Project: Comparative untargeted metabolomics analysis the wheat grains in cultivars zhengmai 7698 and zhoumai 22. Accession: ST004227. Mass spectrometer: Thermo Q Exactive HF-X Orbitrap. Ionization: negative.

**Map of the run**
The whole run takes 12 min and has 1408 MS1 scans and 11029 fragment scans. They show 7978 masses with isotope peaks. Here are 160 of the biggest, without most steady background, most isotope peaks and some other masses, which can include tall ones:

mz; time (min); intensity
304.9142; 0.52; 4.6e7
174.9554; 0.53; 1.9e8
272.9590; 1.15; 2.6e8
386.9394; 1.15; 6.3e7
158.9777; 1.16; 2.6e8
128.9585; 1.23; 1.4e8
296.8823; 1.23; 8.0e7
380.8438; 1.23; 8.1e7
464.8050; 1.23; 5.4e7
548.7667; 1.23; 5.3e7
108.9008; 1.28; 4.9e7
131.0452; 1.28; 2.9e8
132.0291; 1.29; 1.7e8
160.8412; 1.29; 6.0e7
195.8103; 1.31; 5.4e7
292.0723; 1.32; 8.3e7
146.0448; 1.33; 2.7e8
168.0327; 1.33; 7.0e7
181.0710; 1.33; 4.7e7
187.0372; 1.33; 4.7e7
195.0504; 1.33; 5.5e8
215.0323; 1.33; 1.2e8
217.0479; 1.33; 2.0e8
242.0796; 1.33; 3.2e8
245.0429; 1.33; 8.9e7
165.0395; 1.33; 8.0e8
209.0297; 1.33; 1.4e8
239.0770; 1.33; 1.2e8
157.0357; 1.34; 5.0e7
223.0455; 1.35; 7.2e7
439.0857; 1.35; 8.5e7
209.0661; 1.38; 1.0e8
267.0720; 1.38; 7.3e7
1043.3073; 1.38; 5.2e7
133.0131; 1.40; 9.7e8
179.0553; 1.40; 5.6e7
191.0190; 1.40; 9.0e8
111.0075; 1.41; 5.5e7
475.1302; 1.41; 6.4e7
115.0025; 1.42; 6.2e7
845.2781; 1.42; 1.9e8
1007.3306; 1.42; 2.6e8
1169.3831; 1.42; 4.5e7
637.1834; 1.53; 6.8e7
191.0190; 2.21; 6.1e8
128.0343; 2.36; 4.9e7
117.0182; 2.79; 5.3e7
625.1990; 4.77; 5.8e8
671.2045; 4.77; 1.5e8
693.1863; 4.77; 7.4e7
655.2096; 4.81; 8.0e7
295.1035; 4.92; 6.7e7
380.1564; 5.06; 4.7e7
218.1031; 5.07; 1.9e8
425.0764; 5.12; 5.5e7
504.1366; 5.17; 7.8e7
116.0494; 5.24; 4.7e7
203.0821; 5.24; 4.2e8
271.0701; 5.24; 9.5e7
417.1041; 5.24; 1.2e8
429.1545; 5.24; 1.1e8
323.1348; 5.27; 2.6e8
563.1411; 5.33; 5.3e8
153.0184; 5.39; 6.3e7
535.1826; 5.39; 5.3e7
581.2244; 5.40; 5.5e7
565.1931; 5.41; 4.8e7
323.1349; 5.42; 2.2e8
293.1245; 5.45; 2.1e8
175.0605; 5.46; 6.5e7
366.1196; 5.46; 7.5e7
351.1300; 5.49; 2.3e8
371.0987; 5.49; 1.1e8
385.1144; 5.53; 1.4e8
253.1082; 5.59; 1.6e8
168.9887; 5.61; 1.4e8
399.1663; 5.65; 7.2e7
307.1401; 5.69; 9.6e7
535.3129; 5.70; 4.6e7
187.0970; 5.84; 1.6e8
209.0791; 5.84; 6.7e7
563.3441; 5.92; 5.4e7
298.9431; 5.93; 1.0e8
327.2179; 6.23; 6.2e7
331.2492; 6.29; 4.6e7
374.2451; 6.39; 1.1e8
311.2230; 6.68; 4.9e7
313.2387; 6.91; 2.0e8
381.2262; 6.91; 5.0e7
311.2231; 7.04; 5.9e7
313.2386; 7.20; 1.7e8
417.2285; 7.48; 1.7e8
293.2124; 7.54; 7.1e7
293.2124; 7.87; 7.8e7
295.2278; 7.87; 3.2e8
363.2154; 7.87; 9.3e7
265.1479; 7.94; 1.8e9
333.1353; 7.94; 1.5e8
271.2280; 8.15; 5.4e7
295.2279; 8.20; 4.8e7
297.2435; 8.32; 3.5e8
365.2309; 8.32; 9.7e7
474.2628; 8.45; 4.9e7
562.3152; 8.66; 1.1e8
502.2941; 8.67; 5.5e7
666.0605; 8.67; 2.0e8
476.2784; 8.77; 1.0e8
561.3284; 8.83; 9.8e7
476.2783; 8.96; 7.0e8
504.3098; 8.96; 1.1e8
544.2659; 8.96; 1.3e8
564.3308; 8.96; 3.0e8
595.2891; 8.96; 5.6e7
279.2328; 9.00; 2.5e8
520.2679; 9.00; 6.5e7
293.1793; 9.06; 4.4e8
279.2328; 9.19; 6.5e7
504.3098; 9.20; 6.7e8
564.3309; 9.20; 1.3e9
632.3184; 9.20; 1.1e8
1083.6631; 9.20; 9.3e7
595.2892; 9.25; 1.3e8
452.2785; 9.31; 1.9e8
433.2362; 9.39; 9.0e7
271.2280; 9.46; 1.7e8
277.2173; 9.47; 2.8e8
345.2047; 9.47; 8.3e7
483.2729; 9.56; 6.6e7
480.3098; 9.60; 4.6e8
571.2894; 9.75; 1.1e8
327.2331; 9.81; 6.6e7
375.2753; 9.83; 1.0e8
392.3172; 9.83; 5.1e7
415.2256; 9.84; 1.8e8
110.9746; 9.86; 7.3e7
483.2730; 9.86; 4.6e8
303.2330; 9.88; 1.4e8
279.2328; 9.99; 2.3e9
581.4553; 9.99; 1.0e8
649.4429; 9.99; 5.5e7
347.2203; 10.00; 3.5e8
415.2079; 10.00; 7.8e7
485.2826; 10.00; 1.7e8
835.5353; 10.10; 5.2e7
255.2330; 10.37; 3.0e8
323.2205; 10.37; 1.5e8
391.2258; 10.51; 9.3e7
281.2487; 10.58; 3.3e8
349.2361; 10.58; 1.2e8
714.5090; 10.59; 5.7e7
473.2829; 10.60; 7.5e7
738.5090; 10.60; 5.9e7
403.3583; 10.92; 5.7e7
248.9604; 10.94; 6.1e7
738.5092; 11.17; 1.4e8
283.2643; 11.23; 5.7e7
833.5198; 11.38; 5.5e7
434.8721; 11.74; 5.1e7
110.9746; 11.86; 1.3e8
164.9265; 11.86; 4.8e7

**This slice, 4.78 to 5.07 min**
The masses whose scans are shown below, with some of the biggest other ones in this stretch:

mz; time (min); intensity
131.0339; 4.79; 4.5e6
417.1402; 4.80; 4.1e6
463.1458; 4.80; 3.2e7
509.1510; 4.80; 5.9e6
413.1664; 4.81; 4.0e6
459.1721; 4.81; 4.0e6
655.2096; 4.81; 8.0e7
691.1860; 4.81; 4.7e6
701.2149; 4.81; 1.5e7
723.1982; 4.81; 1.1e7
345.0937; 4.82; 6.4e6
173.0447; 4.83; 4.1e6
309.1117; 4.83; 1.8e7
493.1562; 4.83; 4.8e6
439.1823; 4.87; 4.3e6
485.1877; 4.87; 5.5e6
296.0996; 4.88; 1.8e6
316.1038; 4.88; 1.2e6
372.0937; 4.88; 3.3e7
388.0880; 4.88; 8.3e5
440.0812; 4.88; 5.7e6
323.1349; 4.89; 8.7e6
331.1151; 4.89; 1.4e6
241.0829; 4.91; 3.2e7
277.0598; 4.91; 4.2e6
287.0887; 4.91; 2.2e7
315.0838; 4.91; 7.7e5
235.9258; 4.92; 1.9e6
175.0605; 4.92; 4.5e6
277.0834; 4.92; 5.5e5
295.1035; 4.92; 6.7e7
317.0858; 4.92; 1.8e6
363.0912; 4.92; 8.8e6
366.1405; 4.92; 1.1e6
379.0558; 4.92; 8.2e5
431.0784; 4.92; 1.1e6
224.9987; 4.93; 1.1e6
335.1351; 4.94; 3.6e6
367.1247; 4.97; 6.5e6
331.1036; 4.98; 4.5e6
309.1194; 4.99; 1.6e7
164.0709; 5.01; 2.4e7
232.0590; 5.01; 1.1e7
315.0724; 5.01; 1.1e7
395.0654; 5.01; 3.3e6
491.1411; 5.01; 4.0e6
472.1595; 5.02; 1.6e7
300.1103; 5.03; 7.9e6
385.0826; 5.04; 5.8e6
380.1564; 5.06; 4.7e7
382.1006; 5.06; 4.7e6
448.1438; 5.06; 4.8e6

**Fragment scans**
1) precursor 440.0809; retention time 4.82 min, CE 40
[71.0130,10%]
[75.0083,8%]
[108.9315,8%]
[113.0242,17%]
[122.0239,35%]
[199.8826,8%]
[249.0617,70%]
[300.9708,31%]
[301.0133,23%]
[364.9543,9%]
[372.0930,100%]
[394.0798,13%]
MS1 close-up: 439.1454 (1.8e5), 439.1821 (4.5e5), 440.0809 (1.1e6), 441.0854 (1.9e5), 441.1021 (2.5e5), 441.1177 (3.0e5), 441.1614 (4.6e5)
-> Tentative composition C16H19NNaO12-. This ion alone may not settle the call.

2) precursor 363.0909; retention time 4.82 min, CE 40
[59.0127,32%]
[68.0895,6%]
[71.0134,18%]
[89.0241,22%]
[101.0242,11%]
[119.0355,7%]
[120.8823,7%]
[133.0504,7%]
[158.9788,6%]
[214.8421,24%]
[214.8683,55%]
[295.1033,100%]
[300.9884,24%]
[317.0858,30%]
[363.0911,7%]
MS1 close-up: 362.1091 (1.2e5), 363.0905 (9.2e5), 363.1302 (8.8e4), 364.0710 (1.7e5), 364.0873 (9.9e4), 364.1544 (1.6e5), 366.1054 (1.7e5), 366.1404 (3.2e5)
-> Tentative composition C12H20NaO11-. This ion alone may not settle the call.

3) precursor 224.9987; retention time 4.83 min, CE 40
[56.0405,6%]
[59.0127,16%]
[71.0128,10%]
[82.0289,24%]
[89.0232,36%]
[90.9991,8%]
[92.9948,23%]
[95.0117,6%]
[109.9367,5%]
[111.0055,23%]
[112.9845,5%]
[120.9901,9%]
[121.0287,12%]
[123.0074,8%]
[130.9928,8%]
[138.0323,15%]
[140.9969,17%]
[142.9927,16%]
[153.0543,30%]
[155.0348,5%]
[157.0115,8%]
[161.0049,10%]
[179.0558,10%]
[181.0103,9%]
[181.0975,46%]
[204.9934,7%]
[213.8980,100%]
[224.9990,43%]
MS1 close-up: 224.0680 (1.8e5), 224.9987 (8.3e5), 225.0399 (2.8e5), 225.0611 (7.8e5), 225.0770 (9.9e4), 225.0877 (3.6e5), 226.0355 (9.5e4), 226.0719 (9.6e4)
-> No formula scored well. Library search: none. The spectrum may be mixed.

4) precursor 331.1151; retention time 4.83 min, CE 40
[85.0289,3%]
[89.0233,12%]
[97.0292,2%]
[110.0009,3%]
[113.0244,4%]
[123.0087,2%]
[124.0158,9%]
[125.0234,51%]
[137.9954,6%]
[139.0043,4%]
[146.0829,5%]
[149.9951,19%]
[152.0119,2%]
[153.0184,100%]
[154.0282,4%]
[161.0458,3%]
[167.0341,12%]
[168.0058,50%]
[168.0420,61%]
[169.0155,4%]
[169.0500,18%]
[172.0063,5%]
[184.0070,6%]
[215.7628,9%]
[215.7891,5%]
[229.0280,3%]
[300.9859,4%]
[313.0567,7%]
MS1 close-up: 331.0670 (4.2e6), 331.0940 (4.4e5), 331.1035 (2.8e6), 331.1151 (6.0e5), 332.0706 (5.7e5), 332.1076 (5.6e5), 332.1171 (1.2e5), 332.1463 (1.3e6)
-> Ranked ion formulas (unconfirmed): C13H19N2O8- 0.48. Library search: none. The spectrum may be mixed.

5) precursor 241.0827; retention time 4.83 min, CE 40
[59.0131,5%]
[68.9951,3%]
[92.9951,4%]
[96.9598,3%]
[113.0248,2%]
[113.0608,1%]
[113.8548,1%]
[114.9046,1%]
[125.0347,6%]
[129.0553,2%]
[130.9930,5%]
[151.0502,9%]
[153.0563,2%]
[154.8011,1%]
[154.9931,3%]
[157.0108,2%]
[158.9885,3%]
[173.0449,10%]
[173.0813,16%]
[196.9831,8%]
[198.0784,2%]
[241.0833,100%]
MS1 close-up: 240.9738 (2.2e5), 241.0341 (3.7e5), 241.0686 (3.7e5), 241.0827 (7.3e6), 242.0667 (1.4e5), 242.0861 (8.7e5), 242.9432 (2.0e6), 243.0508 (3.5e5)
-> Ranked ion formulas (unconfirmed): C10H13N2O5- 0.67. Top candidate: [M-H]- of C10H14N2O5. Under C10H13N2O5-: fragment formulas: 173.0813 C8H13O4-, 173.0449 C7H9O5-, 151.0502 C7H7N2O2-, 129.0553 C6H9O3-, 125.0347 C5H5N2O2-, 113.0608 C6H9O2-, 59.0131 C2H3O2-. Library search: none.

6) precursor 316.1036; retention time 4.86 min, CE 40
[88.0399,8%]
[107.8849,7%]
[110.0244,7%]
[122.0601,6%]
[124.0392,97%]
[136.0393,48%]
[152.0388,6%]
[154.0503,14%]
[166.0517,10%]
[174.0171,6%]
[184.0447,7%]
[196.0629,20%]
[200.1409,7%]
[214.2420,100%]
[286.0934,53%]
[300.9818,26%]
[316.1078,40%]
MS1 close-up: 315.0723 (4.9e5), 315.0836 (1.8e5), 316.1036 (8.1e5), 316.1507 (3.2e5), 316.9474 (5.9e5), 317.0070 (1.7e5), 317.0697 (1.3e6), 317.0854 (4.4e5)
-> Ion C13H18NO8-, likely [M-H]- of C13H19NO8; structure open.

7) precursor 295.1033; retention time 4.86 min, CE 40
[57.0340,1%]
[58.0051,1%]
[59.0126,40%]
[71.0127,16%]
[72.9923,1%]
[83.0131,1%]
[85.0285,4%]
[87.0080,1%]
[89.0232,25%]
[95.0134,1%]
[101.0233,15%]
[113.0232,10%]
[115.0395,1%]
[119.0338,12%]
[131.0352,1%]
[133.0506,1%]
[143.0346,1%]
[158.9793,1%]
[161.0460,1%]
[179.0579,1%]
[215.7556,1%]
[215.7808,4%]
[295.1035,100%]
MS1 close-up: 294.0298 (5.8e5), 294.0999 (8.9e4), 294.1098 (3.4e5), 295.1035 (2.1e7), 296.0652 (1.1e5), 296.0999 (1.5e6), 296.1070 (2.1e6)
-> No formula scored well. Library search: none.

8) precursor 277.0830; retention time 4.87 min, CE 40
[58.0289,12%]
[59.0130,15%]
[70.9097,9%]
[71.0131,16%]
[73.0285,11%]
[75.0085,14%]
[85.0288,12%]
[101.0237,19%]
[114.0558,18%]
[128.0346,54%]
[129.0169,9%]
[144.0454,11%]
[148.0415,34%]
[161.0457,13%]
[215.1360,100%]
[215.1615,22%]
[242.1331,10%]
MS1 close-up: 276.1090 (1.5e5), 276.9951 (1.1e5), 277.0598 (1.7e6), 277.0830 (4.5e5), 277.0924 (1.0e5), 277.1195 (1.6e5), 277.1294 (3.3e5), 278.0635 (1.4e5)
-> Composition C13H13N2O5-; not identified further. This scan alone may not settle the call. The spectrum may be mixed.
Peak formulas, by exact mass:
- 58.0289 C2H4NO-
- 59.0130 C2H3O2-
- 71.0131 C3H3O2-
- 73.0285 C3H5O2-
- 75.0085 C2H3O3-
- 85.0288 C4H5O2- loss of C9H8N2O3
- 101.0237 C4H5O3- loss of C9H8N2O2
- 114.0558 C5H8NO2- loss of C8H5NO3
- 128.0346 C5H6NO3- loss of C8H7NO2
- 144.0454 C9H6NO- loss of C4H7NO4

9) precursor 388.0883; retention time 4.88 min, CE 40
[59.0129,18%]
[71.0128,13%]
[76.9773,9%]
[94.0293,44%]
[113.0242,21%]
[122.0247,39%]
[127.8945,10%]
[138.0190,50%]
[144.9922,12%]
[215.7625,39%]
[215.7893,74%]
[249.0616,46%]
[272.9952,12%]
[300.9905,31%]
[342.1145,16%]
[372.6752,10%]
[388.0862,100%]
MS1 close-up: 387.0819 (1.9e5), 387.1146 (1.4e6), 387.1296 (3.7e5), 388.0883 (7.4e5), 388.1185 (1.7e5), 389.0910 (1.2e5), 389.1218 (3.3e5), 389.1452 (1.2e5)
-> Ion C15H18NO11-, likely [M-H]- of C15H19NO11; structure open. This scan alone may not settle the call.
Peak formulas, by exact mass:
- 59.0129 C2H3O2-
- 71.0128 C3H3O2-
- 94.0293 C5H4NO-
- 113.0242 C5H5O3-
- 122.0247 C6H4NO2-
- 138.0190 C6H4NO3-
- 249.0616 C12H11NO5-•
- 388.0862 precursor

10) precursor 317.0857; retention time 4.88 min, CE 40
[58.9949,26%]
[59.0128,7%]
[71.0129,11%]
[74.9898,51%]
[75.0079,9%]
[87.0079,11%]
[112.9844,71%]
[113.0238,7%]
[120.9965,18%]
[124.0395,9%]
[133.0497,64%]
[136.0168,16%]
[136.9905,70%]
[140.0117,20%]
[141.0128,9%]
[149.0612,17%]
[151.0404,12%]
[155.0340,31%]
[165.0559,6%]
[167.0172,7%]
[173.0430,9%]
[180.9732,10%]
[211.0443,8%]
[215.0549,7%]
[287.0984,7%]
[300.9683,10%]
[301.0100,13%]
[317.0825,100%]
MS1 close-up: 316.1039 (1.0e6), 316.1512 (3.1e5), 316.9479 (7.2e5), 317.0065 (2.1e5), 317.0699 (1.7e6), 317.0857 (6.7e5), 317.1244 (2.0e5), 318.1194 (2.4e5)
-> Composition C11H18NaO9-; not identified further. This ion alone may not settle the call. The spectrum may be mixed.

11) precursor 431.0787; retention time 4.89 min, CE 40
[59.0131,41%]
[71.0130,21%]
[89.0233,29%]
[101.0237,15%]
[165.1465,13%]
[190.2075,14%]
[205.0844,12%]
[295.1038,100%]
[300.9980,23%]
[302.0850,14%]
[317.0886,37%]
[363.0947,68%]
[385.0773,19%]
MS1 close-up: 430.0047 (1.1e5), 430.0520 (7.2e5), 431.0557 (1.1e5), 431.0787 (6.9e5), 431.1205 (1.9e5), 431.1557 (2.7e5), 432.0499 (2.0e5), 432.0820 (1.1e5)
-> No formula scored well. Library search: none.

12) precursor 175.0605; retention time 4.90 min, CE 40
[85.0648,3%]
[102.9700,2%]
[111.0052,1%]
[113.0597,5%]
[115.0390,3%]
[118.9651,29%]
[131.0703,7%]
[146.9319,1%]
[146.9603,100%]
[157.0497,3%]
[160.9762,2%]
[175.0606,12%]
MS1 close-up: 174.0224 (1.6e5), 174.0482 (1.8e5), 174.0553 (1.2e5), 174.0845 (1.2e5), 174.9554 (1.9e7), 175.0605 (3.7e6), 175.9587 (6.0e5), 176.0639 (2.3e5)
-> Composition C7H11O5-; not identified further. Some main peaks are unassigned, so the spectrum may be mixed. The spectrum may be mixed.

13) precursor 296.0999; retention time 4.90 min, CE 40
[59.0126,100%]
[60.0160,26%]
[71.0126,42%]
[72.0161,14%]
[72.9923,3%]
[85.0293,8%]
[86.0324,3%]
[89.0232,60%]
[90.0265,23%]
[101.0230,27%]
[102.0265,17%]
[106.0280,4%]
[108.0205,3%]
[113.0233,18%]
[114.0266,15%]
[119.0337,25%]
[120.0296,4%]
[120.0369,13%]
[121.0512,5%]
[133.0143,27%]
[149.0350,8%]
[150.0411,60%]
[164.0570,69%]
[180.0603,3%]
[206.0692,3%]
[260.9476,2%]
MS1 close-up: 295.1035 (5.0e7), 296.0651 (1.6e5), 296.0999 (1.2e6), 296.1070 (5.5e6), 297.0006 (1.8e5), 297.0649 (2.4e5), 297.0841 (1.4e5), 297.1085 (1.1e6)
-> Mass differences fit C5H8O4 to 164.0570, C6H10O4 to 150.0411. No formula scored well. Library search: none. The spectrum may be mixed.

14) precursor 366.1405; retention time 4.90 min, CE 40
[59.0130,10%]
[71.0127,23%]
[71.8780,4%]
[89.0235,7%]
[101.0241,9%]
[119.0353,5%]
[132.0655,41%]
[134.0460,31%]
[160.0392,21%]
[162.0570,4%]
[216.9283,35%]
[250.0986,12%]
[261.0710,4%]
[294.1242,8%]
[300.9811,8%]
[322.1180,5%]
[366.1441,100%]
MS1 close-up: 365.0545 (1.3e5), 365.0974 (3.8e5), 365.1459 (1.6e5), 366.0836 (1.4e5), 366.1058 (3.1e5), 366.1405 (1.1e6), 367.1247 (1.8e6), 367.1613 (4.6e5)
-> No formula scored well. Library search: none.

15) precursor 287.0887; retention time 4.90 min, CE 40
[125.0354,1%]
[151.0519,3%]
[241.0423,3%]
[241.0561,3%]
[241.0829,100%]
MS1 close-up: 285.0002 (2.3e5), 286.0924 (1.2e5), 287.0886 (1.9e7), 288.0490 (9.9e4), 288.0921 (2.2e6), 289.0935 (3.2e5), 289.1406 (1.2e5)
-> Composition C11H15N2O7-; not identified further. This scan alone may not settle the call.

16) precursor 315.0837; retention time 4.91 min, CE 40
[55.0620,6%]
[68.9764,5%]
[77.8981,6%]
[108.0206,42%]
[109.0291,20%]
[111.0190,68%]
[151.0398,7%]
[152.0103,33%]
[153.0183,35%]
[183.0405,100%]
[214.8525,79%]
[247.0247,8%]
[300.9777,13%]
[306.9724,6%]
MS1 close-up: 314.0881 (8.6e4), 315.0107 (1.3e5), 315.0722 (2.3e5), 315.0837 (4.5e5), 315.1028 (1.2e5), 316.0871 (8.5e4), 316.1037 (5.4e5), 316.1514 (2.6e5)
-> Ion C12H15N2O8-, likely [M-H]- of C12H16N2O8; structure open. The spectrum may be mixed.
Peak formulas, by exact mass:
- 108.0206 C6H4O2-•
- 109.0291 C6H5O2-
- 111.0190 C4H3N2O2-
- 151.0398 C8H7O3- loss of C4H8N2O5
- 152.0103 C7H4O4-•
- 153.0183 C7H5O4- loss of C5H10N2O4
- 183.0405 C7H7N2O4- loss of C5H8O4
Structure candidates for C12H16N2O8 [M-H]-, most likely first:
- O=C(O)CCn1c(=O)ccn(C2OC(CO)C(O)C2O)c1=O (in silico), p=7%
- CCOC(=O)c1cc(=O)[nH]c(=O)n1C1OC(CO)C(O)C1O, p=7%
- COC(=O)c1ncn(C2OC(CO)C(O)C2O)c1C(=O)OC, p=4%
- something else, p=82%

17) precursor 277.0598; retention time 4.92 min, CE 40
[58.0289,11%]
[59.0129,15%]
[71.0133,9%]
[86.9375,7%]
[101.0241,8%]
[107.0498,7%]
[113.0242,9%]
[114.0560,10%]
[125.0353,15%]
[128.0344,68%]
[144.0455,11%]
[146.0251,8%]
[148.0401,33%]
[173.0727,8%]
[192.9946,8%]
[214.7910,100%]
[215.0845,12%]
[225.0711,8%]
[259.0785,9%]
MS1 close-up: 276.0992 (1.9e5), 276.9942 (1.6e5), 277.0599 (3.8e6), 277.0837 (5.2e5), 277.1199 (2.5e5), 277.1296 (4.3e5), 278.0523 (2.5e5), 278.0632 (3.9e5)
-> Comes out with scan 15, and together they fit one molecule, C10H14N2O5, as [M+HCOO]- there and [M+Cl]- here. That would make the ion C10H14ClN2O5-.
Peak formulas, by exact mass:
- 58.0289 C2H4NO-
- 59.0129 C2H3O2-
- 71.0133 C3H3O2-
- 101.0241 C4H5O3- loss of C6H9ClN2O2
- 107.0498 C7H7O- loss of C3H7ClN2O4
- 113.0242 C5H5O3- loss of C5H9ClN2O2
- 114.0560 C5H8NO2- loss of C5H6ClNO3
- 125.0353 C5H5N2O2- loss of C5H9ClO3
- 128.0344 C5H6NO3- loss of C5H8ClNO2
- 148.0401 C8H6NO2-
- 173.0727 C9H14ClO- loss of CN2O4

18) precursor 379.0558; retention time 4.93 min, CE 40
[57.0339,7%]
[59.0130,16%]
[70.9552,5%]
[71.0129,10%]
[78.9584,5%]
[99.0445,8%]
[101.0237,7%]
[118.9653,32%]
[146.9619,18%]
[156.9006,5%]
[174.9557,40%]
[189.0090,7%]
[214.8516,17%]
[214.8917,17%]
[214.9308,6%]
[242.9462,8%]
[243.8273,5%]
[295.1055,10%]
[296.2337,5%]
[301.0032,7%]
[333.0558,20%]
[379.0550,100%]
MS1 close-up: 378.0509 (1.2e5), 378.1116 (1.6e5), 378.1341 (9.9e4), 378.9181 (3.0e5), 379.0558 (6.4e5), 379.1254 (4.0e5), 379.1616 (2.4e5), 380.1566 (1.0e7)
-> No formula scored well. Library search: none. The spectrum may be mixed.

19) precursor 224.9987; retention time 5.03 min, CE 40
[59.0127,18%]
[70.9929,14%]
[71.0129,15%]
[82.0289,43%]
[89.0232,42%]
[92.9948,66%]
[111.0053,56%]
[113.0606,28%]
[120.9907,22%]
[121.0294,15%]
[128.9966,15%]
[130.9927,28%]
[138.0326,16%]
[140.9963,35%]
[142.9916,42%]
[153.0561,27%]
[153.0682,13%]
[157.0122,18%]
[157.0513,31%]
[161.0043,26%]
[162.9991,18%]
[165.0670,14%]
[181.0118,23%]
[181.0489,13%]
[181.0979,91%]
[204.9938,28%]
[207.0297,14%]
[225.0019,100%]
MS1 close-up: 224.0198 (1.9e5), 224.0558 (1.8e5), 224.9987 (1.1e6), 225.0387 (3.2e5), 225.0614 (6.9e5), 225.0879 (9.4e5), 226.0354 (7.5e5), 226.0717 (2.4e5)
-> No formula scored well. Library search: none. The spectrum may be mixed.

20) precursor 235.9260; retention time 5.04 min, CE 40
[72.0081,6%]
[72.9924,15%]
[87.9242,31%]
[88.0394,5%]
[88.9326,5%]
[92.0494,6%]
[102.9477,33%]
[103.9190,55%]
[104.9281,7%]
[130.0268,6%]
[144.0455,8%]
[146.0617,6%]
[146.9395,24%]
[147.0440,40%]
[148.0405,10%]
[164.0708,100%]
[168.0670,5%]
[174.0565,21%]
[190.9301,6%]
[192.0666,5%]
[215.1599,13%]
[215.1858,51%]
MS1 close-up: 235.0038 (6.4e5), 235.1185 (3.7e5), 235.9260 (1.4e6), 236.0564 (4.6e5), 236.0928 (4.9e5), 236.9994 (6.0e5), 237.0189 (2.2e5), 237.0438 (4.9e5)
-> Likely inorganic or metal-containing ion. This scan alone may not settle the call.

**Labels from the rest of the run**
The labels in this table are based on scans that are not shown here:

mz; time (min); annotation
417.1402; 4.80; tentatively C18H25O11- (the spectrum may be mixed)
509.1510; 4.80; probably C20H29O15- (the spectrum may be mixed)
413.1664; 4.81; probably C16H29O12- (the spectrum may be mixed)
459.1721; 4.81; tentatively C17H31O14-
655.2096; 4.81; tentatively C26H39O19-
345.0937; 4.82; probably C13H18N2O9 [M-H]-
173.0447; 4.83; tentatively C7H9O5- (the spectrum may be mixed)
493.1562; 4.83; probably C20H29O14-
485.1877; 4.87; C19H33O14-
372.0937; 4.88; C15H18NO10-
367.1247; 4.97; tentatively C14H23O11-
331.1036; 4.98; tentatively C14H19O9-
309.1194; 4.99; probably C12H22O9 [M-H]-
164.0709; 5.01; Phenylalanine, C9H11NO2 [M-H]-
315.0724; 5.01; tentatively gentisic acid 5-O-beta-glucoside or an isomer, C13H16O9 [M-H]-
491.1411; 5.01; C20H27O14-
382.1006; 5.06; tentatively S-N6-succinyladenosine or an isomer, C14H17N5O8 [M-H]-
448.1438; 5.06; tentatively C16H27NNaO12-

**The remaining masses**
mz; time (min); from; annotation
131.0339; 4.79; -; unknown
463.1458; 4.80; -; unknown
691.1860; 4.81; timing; probably [M+Cl]- of the molecule that gives 655.2096 (tentatively C26H40O19)
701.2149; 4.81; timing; probably [M+HCOO]- of the molecule that gives 655.2096 (tentatively C26H40O19)
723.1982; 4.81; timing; probably [M-H+HCOONa]- of the molecule that gives 655.2096 (tentatively C26H40O19)
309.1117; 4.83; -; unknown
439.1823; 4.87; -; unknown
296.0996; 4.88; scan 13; unknown
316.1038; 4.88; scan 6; probably C13H19NO8 [M-H]-
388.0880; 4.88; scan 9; probably C15H19NO11 [M-H]-
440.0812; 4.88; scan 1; tentatively C16H19NNaO12-
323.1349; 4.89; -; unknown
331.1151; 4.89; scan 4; unknown
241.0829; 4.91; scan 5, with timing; probably [M-H]- of the molecule that gives 287.0887 (C10H14N2O5)
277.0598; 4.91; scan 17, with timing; probably [M+Cl]- of the molecule that gives 287.0887 (C10H14N2O5)
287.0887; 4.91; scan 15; probably C11H15N2O7-, which with 241.0829 and 277.0598 fits [M+HCOO]- of C10H14N2O5
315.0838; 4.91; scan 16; probably C12H16N2O8 [M-H]- (the spectrum may be mixed)
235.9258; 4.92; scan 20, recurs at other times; probably an inorganic or metal-containing ion (perhaps background, or a peak's tail)
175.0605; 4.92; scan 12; probably C7H11O5- (the spectrum may be mixed)
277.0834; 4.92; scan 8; probably C13H13N2O5- (the spectrum may be mixed)
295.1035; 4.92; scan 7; unknown
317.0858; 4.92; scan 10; probably C11H18NaO9- (the spectrum may be mixed)
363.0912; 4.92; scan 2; tentatively C12H20NaO11-
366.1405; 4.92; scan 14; unknown
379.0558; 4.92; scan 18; unknown
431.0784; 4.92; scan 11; unknown
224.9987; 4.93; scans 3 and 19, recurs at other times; unknown (perhaps background, or a peak's tail)
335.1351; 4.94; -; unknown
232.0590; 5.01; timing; probably [M-H+HCOONa]- of the molecule that gives 164.0709 (Phenylalanine)
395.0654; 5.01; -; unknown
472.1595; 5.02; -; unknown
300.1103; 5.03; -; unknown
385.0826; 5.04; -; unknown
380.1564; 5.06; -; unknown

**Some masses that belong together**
- At 4.81 min, 4 masses probably come from one molecule, C26H40O19: 655.2096 [M-H]-, 701.2149 [M+HCOO]-, 691.1860 [M+Cl]- and 723.1982 [M-H+HCOONa]-.
- At 4.91 min, 3 masses probably come from one molecule, C10H14N2O5: 287.0887 [M+HCOO]-, 241.0829 [M-H]- and 277.0598 [M+Cl]-.
- At 5.01 min, 2 masses probably come from one molecule, Phenylalanine (C9H11NO2): 164.0709 [M-H]- and 232.0590 [M-H+HCOONa]-.